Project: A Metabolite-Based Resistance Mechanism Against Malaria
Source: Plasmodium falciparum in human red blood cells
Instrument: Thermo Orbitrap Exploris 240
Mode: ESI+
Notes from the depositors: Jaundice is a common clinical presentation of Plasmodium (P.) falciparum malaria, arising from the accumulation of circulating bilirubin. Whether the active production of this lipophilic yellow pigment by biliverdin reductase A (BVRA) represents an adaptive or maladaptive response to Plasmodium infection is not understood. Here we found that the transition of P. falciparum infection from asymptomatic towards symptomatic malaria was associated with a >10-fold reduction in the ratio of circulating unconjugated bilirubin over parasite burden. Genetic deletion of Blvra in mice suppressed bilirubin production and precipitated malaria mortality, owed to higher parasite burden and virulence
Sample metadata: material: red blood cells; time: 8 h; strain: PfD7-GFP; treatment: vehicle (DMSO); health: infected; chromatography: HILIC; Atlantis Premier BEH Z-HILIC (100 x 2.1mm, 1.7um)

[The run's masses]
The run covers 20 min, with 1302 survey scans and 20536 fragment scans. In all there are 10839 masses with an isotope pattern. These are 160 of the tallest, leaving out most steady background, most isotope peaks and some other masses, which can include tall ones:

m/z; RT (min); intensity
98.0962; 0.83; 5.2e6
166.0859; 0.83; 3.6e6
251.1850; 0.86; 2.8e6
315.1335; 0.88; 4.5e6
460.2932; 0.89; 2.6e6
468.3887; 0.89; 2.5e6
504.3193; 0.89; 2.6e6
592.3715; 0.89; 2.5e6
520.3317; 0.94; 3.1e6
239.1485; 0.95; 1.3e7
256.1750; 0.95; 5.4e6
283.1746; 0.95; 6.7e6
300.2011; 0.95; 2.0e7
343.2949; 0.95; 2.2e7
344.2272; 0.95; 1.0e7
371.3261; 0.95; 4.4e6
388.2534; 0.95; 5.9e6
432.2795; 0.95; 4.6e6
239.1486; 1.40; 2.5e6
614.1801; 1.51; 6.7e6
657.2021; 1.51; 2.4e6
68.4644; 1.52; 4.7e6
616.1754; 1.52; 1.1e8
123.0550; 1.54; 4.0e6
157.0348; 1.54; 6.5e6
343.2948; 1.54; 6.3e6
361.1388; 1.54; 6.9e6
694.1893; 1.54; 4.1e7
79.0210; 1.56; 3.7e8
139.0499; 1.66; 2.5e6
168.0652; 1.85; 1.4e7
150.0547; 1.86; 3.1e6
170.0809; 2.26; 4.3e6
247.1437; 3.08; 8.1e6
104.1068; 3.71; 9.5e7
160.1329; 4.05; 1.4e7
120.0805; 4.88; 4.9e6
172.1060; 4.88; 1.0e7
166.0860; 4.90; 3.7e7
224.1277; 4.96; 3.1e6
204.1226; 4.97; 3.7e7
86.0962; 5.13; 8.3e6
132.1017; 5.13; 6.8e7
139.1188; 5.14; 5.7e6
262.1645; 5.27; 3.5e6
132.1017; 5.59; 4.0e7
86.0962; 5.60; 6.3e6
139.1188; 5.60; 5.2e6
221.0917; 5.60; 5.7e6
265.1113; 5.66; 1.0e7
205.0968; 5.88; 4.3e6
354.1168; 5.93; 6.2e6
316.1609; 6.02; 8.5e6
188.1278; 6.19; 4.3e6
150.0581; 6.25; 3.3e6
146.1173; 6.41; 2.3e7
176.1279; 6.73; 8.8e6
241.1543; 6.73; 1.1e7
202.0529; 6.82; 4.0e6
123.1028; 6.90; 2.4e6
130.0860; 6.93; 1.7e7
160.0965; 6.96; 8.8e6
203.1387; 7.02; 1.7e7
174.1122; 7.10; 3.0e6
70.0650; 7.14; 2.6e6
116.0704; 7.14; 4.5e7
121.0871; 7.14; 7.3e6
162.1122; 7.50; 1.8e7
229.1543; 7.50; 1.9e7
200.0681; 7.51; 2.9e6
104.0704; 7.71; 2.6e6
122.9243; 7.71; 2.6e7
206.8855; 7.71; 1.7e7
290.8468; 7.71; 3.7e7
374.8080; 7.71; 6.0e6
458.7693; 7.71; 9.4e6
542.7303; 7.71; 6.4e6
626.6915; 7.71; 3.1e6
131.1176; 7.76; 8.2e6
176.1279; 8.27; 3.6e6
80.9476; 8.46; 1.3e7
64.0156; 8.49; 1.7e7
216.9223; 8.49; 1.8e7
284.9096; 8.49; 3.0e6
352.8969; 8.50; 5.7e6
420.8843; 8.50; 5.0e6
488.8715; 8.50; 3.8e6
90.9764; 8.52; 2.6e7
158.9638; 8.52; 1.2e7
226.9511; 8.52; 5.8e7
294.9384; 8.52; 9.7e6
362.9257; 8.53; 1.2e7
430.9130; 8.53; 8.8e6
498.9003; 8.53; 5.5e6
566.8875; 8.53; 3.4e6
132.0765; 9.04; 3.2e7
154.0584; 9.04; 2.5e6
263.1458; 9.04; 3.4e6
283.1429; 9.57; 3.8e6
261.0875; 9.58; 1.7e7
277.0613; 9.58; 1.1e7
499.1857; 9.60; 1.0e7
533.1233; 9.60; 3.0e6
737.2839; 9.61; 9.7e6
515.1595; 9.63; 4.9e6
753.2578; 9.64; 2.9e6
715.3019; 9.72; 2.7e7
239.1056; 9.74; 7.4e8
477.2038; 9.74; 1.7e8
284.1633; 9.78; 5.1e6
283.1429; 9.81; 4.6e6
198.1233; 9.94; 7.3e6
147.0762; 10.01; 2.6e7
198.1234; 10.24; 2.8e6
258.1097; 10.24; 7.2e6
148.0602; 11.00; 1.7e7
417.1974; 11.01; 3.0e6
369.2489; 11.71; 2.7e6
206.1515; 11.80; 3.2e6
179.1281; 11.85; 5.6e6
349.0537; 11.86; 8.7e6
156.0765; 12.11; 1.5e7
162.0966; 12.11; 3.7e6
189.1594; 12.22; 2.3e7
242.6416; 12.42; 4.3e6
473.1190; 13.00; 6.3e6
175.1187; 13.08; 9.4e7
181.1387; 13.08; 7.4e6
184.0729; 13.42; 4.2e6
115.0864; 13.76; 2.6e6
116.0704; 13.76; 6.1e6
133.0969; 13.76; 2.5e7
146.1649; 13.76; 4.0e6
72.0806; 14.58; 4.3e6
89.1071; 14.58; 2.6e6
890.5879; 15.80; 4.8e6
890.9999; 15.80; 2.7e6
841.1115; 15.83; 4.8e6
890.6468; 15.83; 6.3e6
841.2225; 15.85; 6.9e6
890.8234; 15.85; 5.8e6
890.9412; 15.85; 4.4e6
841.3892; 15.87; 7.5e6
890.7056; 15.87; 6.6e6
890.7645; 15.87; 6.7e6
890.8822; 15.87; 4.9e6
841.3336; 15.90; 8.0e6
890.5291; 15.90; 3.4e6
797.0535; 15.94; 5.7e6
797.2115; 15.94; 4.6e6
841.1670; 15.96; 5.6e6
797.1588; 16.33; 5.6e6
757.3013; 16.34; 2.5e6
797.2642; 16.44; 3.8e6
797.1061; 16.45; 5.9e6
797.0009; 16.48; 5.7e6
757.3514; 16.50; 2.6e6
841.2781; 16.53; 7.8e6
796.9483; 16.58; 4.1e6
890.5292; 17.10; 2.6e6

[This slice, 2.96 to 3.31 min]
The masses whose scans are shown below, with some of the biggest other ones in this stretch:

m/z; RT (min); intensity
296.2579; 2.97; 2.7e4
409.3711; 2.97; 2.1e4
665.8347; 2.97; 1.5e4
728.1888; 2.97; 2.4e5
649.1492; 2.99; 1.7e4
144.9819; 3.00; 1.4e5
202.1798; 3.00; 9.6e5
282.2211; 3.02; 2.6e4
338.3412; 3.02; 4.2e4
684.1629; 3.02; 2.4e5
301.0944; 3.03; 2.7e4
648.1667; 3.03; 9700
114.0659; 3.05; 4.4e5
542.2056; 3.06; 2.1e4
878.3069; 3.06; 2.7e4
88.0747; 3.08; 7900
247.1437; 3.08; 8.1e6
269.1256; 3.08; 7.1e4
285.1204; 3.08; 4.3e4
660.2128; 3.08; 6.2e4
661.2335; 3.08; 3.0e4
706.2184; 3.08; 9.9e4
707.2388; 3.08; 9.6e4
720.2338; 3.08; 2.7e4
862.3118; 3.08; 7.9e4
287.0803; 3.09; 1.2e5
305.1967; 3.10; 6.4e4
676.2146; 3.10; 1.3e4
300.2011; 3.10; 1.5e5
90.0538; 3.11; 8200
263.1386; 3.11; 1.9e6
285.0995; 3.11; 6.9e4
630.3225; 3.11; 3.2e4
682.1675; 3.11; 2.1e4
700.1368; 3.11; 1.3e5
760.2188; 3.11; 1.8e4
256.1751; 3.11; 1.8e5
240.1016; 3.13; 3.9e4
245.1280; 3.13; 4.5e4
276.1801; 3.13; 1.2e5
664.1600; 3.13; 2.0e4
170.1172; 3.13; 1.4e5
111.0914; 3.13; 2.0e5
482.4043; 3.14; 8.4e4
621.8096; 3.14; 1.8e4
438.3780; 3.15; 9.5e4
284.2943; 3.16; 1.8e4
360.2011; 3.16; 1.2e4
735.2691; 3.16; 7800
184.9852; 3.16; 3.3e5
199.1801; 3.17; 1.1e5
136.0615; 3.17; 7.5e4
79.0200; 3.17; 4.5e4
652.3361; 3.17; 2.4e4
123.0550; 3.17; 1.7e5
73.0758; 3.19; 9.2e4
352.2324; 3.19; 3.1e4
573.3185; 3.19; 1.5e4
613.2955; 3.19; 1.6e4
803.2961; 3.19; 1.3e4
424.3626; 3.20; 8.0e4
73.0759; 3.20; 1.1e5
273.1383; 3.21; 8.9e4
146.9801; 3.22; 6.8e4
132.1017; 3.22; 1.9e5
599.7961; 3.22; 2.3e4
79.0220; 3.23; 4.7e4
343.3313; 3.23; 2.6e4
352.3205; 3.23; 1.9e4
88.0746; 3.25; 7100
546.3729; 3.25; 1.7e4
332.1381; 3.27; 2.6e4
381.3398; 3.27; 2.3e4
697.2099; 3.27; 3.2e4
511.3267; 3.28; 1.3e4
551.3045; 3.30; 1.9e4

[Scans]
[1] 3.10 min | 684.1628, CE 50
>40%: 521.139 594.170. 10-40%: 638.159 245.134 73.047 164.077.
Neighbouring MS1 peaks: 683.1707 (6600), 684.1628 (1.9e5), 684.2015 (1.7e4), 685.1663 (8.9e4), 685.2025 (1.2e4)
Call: Precursor loses CH2O2 to 638.159.

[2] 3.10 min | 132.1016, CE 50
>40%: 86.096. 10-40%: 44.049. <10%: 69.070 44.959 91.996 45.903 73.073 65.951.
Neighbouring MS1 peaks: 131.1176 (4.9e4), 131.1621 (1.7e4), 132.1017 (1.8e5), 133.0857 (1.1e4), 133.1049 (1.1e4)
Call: Likely Leucine, CC(C)CC(N)C(=O)O or a close isomer (C6H13NO2, [M+H]+). Estimated probability 0.80. Likely class: Carboxylic acids and derivatives.
Fragment ions:
- 44.049 C2H6N+ (loss of C4H8O2)
- 69.070 C5H9+ (loss of CH5NO2)
- 86.096 C5H12N+ (loss of CH2O2)

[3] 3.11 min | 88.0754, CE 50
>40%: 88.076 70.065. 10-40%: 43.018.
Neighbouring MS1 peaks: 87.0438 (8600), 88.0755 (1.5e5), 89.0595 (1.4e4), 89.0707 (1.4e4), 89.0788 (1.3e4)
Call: C4H10NO+; most likely C4H9NO as [M+H]+. No structure assigned. Estimated probability 0.88.
Fragment ions:
- 43.018 C2H3O+ (loss of C2H7N)
- 70.065 C4H8N+ (loss of H2O)
- 88.076 C4H10NO+ (precursor)
Ranked candidates for C4H9NO [M+H]+:
- Dimethylacetamide, CC(=O)N(C)C (24%)
- 3-aminobutan-2-one, CC(=O)C(C)N (7%)
- pyrrolidin-3-ol, OC1CCNC1 (4%)
- 2-(1-Aziridinyl)ethanol, OCCN1CC1 (3%)
- not listed (62%)

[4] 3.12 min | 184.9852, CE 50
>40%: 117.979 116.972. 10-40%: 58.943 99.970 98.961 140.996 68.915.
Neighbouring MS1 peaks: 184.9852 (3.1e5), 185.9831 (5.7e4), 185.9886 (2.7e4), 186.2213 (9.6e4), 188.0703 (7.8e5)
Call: Reads as inorganic or metal-containing ion. Estimated probability 0.80.

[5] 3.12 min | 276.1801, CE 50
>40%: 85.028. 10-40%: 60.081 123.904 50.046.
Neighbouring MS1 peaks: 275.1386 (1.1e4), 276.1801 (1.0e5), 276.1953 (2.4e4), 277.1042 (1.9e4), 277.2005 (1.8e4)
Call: Best ion formula, uncertain: C13H26NO5+. Estimated probability 0.83.
Fragment ions:
- 60.081 C3H10N+
- 85.028 C4H5O2+

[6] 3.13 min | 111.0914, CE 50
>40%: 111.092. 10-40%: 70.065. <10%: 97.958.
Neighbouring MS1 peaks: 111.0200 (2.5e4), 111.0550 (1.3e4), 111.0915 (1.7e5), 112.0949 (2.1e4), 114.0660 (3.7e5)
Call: Composition C6H11N2+; not identified further. This scan alone may not settle the call. Estimated probability 0.97.
Fragment ions:
- 70.065 C4H8N+ (loss of C2H3N)
- 111.092 C6H11N2+ (precursor)

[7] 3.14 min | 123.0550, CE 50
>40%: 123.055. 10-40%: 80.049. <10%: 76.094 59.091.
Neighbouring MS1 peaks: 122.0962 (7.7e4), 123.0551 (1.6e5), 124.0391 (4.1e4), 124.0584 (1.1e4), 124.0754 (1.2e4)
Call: C6H7N2O+; most likely C6H6N2O as [M+H]+. No structure assigned. Estimated probability 0.78.
Fragment ions:
- 80.049 C5H6N+ (loss of HNCO)
- 123.055 C6H7N2O+ (precursor)
Ranked candidates for C6H6N2O [M+H]+:
- Nicotinamide, NC(=O)c1cccnc1 (41%)
- 4H-pyrrolo[1,2-e][1,2,5]oxadiazine, C1=NOc2cccn2C1 (9%)
- Isonicotinamide, NC(=O)c1ccncc1 (9%)
- not listed (41%)

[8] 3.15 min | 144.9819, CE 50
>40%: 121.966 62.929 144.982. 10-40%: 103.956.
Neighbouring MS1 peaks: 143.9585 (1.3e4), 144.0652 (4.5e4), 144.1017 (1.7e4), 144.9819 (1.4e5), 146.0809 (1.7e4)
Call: Reads as inorganic or metal-containing ion. This scan alone may not settle the call. Estimated probability 0.78.

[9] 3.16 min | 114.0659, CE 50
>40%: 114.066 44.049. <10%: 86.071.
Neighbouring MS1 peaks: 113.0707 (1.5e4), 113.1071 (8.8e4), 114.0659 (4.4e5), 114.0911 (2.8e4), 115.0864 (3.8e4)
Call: [M+H]+ of C4H7N3O, probably Creatinine, CN1CC(=O)NC1=N. Estimated probability 0.85.
Fragment ions:
- 44.049 C2H6N+ (loss of C2H2N2O)
- 86.071 C3H8N3+ (loss of CO)
- 114.066 C4H8N3O+ (precursor)
Ranked candidates for C4H7N3O [M+H]+:
- Creatinine, CN1CC(=O)NC1=N (85%)
- not listed (15%)

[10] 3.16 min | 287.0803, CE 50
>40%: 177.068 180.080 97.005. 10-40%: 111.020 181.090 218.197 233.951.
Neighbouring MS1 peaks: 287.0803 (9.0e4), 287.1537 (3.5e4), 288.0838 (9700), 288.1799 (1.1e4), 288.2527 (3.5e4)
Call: [M+H]+ of C9H20O6P2; best candidate, uncertain: CCC1(COP(C)(=O)OC)COP(C)(=O)OC1. This scan alone may not settle the call. Estimated probability 0.51.
Fragment ions:
- 97.005 CH6O3P+
- 111.020 C2H8O3P+
- 177.068 C7H14O3P+
Ranked candidates for C9H20O6P2 [M+H]+:
- CCC1(COP(C)(=O)OC)COP(C)(=O)OC1 (51%)
- not listed (49%)

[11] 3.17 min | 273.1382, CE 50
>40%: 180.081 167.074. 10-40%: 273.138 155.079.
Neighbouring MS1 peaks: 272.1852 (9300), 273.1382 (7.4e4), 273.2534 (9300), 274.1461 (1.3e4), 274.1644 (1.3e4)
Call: Composition C19H17N2+; not identified further. This scan alone may not settle the call. Estimated probability 0.94.
Fragment ions:
- 167.074 C12H9N+•
- 180.081 C13H10N+ (loss of C6H7N)
- 273.138 C19H17N2+ (precursor)
Ranked candidates for C19H16N2 [M+H]+:
- N,N'-diphenylbenzenecarboximidamide, c1ccc(N=C(Nc2ccccc2)c2ccccc2)cc1 (21%)
- N-(benzhydrylideneamino)aniline, c1ccc(NN=C(c2ccccc2)c2ccccc2)cc1 (5%)
- not listed (74%)

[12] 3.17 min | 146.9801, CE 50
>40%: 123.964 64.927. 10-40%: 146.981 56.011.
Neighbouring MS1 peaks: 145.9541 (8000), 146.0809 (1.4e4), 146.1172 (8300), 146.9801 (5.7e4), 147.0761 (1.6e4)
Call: Reads as inorganic or metal-containing ion. This scan alone may not settle the call. Estimated probability 0.78.

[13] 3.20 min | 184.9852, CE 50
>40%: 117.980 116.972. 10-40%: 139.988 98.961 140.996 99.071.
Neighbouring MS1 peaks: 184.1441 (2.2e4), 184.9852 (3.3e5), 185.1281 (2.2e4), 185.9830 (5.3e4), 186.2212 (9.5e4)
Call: Reads as inorganic or metal-containing ion. Estimated probability 0.80.

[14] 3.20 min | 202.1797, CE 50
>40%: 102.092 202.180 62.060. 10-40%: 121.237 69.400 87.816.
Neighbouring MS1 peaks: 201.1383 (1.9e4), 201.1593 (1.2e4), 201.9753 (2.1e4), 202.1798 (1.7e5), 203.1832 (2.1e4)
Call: Likely 4-Hydroxy-1-(2-hydroxyethyl)-2,2,6,6-tetramethylpiperidine, CC1(C)CC(O)CC(C)(C)N1CCO or a close isomer (C11H23NO2, [M+H]+). Estimated probability 0.74.
Fragment ions:
- 62.060 C2H8NO+
- 102.092 C5H12NO+
- 202.180 C11H24NO2+ (precursor)
Ranked candidates for C11H23NO2 [M+H]+:
- 4-Hydroxy-1-(2-hydroxyethyl)-2,2,6,6-tetramethylpiperidine, CC1(C)CC(O)CC(C)(C)N1CCO (35%)
- not listed (65%)

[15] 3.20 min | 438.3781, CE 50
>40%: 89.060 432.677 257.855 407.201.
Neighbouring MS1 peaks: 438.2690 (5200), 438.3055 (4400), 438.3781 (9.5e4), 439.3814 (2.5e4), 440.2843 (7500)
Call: Best ion formula, uncertain: C23H52NO6+. This scan alone may not settle the call. Much of the strong signal is not assigned to this ion.

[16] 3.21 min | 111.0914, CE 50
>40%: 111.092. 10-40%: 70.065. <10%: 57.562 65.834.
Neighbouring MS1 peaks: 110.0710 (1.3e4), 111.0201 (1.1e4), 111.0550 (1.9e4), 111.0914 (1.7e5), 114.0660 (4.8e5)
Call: Composition C6H11N2+; not identified further. This scan alone may not settle the call. Estimated probability 0.97.
Fragment ions:
- 70.065 C4H8N+ (loss of C2H3N)
- 111.092 C6H11N2+ (precursor)

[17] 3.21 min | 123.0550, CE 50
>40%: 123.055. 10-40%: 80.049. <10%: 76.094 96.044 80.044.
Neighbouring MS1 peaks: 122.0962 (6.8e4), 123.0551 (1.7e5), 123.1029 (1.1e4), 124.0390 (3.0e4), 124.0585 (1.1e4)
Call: Tentatively Isonicotinamide, NC(=O)c1ccncc1 or a related isomer (C6H6N2O, [M+H]+). Estimated probability 0.52.
Fragment ions:
- 80.049 C5H6N+ (loss of HNCO)
- 96.044 C5H6NO+ (loss of HCN)
- 123.055 C6H7N2O+ (precursor)

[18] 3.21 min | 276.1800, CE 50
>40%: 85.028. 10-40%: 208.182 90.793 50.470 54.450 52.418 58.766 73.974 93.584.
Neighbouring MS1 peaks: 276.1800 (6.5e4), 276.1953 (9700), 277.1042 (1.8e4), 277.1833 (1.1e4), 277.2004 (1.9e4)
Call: Composition C13H26NO5+; not identified further. This scan alone may not settle the call. Much of the strong signal is not assigned to this ion.

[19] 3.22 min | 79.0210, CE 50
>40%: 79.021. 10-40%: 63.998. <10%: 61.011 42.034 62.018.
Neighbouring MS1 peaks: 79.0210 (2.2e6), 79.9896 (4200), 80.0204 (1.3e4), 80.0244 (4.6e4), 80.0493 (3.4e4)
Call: [M+H]+ of C2H6OS, probably Dimethyl sulfoxide, C[S+](C)[O-]. Estimated probability 0.77.
Fragment ions:
- 61.011 C2H5S+ (loss of H2O)
- 79.021 C2H7OS+ (precursor)
Ranked candidates for C2H6OS [M+H]+:
- Dimethyl sulfoxide, C[S+](C)[O-] (77%)
- not listed (23%)

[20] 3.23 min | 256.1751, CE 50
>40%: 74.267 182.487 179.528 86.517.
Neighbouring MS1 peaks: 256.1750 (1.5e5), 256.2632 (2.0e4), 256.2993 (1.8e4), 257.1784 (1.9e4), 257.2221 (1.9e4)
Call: Composition C10H26NO6+; not identified further. Another ion of the same compound would help confirm this. Much of the strong signal is not assigned to this ion.

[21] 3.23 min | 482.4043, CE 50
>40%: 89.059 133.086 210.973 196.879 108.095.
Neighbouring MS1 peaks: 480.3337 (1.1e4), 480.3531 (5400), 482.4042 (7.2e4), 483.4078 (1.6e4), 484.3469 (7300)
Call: Composition C25H56NO7+; not identified further. This scan alone may not settle the call.

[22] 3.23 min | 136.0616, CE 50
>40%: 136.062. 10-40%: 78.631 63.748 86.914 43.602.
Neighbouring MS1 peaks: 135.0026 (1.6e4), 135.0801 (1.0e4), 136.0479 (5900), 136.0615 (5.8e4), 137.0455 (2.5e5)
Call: Composition C5H6N5+; not identified further. This scan alone may not settle the call.

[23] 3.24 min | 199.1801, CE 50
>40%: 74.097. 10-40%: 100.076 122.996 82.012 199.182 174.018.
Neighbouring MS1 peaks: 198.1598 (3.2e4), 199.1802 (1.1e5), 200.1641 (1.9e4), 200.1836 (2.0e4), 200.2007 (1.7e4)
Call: C11H23N2O+; most likely C11H22N2O as [M+H]+. No structure assigned. Estimated probability 0.74. Likely class: Organic carbonic acids and derivatives.
Fragment ions:
- 74.097 C4H12N+
- 100.076 C5H10NO+ (loss of C6H13N)
- 199.182 C11H23N2O+ (precursor)
Ranked candidates for C11H22N2O [M+H]+:
- 3-cyclohexyl-1,1-diethylurea, CCN(CC)C(=O)NC1CCCCC1 (37%)
- not listed (63%)

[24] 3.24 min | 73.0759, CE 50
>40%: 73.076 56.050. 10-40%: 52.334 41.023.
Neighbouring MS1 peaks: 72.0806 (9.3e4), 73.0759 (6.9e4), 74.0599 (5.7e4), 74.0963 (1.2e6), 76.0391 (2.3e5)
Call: C3H9N2+; most likely C3H8N2 as [M+H]+. No structure assigned. Estimated probability 0.98.
Fragment ions:
- 56.050 C3H6N+ (loss of NH3)
- 73.076 C3H9N2+ (precursor)

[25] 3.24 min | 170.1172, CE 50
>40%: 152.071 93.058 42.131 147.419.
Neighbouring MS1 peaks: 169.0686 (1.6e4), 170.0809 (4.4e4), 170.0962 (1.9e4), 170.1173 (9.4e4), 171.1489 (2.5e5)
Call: Best ion formula, uncertain: C9H16NO2+. Much of the strong signal is not assigned to this ion.

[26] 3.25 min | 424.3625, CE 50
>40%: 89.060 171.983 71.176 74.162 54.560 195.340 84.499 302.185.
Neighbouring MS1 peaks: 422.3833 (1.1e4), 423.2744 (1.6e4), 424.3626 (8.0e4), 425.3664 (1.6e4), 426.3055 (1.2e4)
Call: Best ion formula, uncertain: C22H50NO6+. This scan alone may not settle the call. Much of the strong signal is not assigned to this ion.

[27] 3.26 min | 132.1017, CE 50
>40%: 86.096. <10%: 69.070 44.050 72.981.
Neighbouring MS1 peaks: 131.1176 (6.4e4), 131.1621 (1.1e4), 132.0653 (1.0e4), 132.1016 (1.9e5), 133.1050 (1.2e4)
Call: Likely Leucine, CC(C)CC(N)C(=O)O or a close isomer (C6H13NO2, [M+H]+). Estimated probability 0.82. Likely class: Carboxylic acids and derivatives.
Fragment ions:
- 44.050 C2H6N+ (loss of C4H8O2)
- 69.070 C5H9+ (loss of CH5NO2)
- 86.096 C5H12N+ (loss of CH2O2)

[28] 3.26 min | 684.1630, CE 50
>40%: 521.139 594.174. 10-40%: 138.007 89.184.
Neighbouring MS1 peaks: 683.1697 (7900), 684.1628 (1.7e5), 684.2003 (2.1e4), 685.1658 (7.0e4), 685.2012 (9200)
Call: Reads as siloxane background ion. This scan alone may not settle the call. Estimated probability 0.93.

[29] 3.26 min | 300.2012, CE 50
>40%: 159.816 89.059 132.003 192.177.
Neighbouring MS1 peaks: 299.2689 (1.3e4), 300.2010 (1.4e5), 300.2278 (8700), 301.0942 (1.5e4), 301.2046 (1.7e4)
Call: Composition C12H30NO7+; not identified further. This scan alone may not settle the call. Much of the strong signal is not assigned to this ion.

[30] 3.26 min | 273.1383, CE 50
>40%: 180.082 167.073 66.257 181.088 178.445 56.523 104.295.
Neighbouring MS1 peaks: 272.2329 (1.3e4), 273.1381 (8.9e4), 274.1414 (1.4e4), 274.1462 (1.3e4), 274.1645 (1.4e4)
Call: Composition C19H17N2+; not identified further. Estimated probability 0.95.
Fragment ions:
- 167.073 C12H9N+•
- 180.082 C13H10N+ (loss of C6H7N)
- 181.088 C13H11N+•

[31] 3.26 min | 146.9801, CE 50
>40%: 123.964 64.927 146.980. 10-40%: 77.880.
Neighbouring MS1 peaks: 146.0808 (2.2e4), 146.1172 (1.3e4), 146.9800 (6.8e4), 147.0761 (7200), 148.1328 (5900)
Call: Reads as inorganic or metal-containing ion. This scan alone may not settle the call. Estimated probability 0.78.

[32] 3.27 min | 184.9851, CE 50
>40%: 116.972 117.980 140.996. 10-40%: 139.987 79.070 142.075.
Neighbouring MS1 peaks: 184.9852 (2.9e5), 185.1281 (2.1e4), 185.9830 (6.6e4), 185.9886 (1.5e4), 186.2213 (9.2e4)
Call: Reads as inorganic or metal-containing ion. Estimated probability 0.80.

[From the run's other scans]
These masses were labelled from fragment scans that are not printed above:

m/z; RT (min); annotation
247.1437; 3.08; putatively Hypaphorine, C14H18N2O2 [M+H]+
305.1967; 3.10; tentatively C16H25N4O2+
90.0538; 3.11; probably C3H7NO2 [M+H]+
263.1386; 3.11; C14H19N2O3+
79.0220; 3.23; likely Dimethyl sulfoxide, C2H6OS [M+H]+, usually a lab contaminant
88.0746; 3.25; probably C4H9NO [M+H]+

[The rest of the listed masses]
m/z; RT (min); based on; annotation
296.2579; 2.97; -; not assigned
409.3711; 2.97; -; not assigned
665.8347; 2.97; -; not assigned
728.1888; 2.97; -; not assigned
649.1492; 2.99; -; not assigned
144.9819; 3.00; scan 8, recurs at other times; probably an inorganic or metal-containing ion (perhaps background, or a peak's tail)
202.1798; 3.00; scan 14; likely 4-Hydroxy-1-(2-hydroxyethyl)-2,2,6,6-tetramethylpiperidine or an isomer, C11H23NO2 [M+H]+, usually a lab contaminant
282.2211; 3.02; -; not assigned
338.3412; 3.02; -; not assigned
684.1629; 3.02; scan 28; probably a siloxane background ion
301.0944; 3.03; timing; probably [M+K]+ of the molecule that gives 263.1386 (C14H18N2O3)
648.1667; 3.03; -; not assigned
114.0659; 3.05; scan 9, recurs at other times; likely Creatinine, C4H7N3O [M+H]+ (perhaps background, or a peak's tail)
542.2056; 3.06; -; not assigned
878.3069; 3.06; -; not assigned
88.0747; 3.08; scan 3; probably C4H9NO [M+H]+
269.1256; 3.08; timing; probably [M+Na]+ of the molecule that gives 247.1437 (putatively Hypaphorine)
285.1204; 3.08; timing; probably [M+Na]+ of the molecule that gives 263.1386 (C14H18N2O3)
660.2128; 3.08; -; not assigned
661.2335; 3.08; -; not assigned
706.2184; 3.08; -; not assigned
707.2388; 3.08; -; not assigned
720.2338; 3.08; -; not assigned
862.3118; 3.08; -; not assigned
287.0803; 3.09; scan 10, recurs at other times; tentatively CCC1(COP(C)(=O)OC)COP(C)(=O)OC1, C9H20O6P2 [M+H]+, usually a lab contaminant (perhaps background, or a peak's tail)
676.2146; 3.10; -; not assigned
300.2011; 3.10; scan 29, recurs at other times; probably C12H30NO7+ (the spectrum may be mixed) (perhaps background, or a peak's tail)
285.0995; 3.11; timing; probably [M+K]+ of the molecule that gives 247.1437 (putatively Hypaphorine)
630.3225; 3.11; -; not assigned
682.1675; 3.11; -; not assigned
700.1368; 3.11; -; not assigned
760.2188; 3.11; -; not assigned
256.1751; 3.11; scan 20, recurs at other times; probably C10H26NO6+ (the spectrum may be mixed) (perhaps background, or a peak's tail)
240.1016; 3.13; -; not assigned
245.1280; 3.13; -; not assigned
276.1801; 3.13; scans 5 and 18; tentatively C13H26NO5+
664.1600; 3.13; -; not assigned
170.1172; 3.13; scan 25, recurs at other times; tentatively C9H16NO2+ (the spectrum may be mixed) (perhaps background, or a peak's tail)
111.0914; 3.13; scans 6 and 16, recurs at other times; probably C6H11N2+ (perhaps background, or a peak's tail)
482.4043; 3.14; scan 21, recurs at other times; probably C25H56NO7+ (perhaps background, or a peak's tail)
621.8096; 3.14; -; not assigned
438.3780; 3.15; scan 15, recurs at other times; tentatively C23H52NO6+ (the spectrum may be mixed) (perhaps background, or a peak's tail)
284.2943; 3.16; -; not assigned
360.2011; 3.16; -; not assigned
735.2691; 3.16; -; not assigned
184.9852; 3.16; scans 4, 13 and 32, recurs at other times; probably an inorganic or metal-containing ion (perhaps background, or a peak's tail)
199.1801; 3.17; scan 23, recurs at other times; probably C11H22N2O [M+H]+ (perhaps background, or a peak's tail)
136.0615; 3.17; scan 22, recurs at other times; probably C5H6N5+ (perhaps background, or a peak's tail)
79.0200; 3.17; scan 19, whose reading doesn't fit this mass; not assigned
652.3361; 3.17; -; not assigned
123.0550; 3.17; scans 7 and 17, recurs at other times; tentatively Isonicotinamide or an isomer, C6H6N2O [M+H]+ (perhaps background, or a peak's tail)
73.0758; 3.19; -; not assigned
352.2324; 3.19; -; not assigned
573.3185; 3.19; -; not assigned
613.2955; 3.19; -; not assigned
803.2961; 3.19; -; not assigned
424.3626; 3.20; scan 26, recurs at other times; tentatively C22H50NO6+ (the spectrum may be mixed) (perhaps background, or a peak's tail)
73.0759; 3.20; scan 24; probably C3H8N2 [M+H]+
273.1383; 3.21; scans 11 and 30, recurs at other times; probably C19H17N2+ (perhaps background, or a peak's tail)
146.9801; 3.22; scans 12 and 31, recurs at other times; probably an inorganic or metal-containing ion (perhaps background, or a peak's tail)
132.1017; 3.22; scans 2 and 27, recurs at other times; likely Leucine or an isomer, C6H13NO2 [M+H]+ (perhaps background, or a peak's tail)
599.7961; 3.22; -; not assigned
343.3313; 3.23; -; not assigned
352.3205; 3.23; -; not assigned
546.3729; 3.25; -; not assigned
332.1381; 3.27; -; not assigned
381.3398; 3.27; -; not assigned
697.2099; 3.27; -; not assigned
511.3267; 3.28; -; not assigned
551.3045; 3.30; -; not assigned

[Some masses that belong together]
- At 3.08 min, 3 masses probably come from one molecule, putatively Hypaphorine (C14H18N2O2): 247.1437 [M+H]+, 269.1256 [M+Na]+ and 285.0995 [M+K]+.
- At 3.11 min, 3 masses probably come from one molecule, C14H18N2O3: 263.1386 [M+H]+, 285.1204 [M+Na]+ and 301.0944 [M+K]+.